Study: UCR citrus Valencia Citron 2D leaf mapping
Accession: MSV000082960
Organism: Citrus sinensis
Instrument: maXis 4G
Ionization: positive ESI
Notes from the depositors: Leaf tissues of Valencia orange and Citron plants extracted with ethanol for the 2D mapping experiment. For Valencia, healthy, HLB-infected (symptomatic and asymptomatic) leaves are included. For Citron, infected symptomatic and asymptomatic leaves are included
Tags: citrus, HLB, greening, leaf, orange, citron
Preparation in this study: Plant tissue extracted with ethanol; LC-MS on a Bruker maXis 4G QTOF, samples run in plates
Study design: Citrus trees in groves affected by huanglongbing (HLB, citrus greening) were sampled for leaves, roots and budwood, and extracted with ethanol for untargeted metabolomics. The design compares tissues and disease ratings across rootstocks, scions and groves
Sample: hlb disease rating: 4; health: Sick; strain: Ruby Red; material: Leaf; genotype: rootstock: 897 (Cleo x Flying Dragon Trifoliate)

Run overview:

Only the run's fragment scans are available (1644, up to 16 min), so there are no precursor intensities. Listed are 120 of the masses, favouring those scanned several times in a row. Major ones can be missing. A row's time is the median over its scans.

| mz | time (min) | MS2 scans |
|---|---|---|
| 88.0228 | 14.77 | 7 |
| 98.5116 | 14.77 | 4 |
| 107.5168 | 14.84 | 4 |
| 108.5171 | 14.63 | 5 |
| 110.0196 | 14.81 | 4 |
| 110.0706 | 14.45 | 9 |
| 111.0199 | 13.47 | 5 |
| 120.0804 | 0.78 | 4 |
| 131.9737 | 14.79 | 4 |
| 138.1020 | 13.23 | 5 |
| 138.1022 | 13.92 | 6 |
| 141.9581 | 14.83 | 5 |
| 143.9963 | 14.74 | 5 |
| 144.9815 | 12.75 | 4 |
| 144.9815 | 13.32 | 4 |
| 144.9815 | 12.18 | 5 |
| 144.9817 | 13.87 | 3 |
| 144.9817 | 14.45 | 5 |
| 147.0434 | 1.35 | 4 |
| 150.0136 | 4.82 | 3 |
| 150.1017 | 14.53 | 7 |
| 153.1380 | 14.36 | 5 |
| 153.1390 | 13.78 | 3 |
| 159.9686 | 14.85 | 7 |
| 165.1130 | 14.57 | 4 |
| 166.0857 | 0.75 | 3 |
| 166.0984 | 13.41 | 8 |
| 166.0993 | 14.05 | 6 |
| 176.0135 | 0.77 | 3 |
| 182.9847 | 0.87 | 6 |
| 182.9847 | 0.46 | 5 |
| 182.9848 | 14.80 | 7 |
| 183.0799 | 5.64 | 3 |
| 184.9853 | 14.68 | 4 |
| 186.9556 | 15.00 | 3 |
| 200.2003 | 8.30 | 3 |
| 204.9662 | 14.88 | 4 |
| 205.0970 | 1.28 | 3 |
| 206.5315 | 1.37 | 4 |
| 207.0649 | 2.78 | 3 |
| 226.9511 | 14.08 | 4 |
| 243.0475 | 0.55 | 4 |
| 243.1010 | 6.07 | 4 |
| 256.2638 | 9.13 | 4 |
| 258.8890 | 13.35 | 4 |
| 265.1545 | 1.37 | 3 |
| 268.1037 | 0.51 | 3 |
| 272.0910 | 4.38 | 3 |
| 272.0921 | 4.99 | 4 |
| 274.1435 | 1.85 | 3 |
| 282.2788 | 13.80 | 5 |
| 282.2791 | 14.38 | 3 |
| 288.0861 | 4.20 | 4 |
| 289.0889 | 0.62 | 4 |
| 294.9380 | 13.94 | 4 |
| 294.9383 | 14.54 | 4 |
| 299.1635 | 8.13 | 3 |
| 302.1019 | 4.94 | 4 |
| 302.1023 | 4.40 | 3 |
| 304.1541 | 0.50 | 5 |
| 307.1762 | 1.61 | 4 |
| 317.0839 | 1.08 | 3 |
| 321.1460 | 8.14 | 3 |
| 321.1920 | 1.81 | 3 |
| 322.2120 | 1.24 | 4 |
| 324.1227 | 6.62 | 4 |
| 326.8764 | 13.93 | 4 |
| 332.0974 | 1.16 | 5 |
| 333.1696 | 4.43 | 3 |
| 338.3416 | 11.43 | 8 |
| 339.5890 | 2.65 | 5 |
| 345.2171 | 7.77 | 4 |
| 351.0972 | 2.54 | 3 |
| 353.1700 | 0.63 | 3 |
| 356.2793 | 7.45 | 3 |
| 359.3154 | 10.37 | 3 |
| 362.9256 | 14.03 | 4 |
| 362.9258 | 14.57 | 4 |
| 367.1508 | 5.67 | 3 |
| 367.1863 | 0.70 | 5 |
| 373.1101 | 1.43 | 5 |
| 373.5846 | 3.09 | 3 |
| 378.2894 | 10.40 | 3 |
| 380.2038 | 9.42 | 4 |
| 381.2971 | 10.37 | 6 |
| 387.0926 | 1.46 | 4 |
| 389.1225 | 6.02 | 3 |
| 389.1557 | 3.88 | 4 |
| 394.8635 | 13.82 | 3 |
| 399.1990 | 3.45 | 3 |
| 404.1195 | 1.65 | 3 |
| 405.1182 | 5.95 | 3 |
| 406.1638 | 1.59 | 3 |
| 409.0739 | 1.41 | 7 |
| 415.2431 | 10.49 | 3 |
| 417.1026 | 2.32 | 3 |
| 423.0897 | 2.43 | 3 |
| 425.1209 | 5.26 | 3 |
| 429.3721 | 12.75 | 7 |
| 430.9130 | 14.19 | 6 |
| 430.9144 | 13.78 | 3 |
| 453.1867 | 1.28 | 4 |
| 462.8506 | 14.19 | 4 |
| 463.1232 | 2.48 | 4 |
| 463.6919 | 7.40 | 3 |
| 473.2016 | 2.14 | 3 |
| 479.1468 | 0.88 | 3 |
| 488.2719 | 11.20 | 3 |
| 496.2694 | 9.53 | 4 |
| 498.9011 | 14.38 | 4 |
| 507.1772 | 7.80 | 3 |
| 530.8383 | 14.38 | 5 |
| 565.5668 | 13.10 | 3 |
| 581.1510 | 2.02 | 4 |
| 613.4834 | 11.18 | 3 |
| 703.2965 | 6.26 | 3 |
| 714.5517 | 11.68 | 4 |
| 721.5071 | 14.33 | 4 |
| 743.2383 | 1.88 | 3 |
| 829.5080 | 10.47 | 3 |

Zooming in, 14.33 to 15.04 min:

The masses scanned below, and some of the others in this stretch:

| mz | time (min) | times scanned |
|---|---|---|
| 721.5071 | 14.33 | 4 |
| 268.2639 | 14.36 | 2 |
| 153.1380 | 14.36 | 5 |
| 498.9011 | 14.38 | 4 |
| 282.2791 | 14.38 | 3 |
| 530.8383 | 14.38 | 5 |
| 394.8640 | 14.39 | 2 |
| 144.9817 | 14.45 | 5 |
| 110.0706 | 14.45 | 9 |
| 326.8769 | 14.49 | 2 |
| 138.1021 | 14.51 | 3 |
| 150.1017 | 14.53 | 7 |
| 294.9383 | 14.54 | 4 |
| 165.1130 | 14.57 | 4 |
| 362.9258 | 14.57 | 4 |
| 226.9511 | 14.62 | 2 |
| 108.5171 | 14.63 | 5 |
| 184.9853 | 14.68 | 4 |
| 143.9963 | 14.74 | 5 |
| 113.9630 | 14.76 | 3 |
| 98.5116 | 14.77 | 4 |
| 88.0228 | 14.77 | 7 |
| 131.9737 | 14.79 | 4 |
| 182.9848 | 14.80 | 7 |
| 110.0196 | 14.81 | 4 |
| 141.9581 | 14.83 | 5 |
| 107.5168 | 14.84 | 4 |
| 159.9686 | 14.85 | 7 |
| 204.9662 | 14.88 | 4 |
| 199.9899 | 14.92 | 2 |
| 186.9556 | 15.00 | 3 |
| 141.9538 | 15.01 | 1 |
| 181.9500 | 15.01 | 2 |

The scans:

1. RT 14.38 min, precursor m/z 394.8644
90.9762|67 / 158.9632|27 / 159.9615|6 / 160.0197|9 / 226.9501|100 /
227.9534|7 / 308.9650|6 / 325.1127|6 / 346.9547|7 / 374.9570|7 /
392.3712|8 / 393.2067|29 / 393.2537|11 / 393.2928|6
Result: Likely inorganic or metal-containing ion. Confidence 0.80.

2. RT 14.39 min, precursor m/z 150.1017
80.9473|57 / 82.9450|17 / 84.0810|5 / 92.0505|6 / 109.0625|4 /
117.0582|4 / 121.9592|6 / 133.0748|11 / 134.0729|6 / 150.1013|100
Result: Ion formula probably C8H12N3+.

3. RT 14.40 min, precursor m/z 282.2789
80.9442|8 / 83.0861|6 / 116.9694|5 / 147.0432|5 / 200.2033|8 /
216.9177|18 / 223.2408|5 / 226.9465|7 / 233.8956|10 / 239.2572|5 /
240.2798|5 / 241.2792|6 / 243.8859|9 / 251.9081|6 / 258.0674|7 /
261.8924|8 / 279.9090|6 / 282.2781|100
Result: Composition C18H36NO+; not identified further. A better scan would help confirm this.

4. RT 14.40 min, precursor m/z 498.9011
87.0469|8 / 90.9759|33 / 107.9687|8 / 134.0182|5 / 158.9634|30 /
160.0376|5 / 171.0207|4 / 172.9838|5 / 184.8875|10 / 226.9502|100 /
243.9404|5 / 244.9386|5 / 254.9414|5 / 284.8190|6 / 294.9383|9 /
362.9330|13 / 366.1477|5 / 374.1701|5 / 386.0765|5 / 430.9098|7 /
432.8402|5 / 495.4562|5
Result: Likely salt cluster ion. A better scan would help confirm this. Confidence 0.69.

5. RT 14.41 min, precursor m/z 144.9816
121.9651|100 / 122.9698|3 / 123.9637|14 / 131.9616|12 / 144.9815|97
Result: Likely inorganic or metal-containing ion. Confidence 0.80.

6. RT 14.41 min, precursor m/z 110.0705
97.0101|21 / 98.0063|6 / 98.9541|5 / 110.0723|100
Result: Ion formula probably C5H8N3+.

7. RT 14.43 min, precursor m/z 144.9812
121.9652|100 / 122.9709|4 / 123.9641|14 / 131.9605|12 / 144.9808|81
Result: Likely inorganic or metal-containing ion. Confidence 0.80.

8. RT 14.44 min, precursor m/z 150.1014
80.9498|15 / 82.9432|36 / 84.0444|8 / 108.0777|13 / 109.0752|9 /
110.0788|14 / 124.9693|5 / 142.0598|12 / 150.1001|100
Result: No formula scored well. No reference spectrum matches.

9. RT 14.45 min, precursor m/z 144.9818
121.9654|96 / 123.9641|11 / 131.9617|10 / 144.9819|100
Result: Likely inorganic or metal-containing ion. Confidence 0.80.

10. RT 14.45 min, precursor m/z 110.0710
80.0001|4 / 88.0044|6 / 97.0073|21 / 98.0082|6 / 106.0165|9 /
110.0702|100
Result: Composition C5H8N3+; not identified further. A better scan would help confirm this.

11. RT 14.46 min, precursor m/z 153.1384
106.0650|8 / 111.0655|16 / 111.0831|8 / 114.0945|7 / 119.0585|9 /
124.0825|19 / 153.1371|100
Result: Ion formula probably C9H17N2+. A better scan would help confirm this.

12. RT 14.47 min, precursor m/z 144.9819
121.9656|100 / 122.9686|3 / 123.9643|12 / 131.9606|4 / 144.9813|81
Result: Likely inorganic or metal-containing ion. Confidence 0.80.

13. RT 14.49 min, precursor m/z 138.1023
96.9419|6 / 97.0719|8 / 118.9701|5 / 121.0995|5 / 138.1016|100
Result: Ion formula probably C7H12N3+.

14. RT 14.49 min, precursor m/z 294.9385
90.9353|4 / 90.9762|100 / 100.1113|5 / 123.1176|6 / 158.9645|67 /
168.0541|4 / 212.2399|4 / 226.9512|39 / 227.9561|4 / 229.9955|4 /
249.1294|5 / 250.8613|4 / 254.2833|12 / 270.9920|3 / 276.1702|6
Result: Likely salt cluster ion. Confidence 0.97.

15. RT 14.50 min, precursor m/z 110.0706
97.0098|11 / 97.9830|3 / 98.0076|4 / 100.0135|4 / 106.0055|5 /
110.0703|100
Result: Composition C5H8N3+; not identified further. A better scan would help confirm this.

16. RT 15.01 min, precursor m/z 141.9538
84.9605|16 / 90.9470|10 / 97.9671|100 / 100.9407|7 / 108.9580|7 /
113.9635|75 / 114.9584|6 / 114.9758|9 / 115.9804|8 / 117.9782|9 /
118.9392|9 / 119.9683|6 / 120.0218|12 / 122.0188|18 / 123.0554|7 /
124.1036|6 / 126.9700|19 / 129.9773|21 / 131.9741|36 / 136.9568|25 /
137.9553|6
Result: Likely inorganic or metal-containing ion. Confidence 0.80.

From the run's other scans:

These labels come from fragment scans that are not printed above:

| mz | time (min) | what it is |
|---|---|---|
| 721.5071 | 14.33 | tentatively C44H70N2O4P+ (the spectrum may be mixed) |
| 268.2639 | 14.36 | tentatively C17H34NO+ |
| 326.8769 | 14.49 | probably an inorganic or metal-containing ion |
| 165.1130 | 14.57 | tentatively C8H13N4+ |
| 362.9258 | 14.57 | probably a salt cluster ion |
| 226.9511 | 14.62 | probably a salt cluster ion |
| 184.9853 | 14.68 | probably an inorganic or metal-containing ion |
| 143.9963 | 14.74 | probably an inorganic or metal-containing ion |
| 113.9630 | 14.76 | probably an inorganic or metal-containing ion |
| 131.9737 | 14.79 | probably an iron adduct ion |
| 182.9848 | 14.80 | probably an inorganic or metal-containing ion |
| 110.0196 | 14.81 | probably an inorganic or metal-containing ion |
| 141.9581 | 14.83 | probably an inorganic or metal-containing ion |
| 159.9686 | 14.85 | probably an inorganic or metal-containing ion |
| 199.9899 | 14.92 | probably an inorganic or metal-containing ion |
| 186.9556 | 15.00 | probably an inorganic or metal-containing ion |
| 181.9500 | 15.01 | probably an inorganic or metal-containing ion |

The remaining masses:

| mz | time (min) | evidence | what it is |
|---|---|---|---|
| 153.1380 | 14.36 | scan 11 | tentatively C9H17N2+ |
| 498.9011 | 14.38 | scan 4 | probably a salt cluster ion |
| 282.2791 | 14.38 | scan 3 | probably C18H36NO+ |
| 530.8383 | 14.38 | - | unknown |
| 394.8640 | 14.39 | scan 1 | probably an inorganic or metal-containing ion |
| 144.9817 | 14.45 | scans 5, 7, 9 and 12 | probably an inorganic or metal-containing ion |
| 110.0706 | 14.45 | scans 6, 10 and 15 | tentatively C5H8N3+ |
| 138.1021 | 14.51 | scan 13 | tentatively C7H12N3+ |
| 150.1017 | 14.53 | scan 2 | tentatively C8H12N3+ |
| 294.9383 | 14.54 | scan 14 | probably a salt cluster ion |
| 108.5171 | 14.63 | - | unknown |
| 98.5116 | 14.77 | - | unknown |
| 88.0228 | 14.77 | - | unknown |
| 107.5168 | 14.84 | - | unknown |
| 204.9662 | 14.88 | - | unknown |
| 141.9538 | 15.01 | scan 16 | probably an inorganic or metal-containing ion |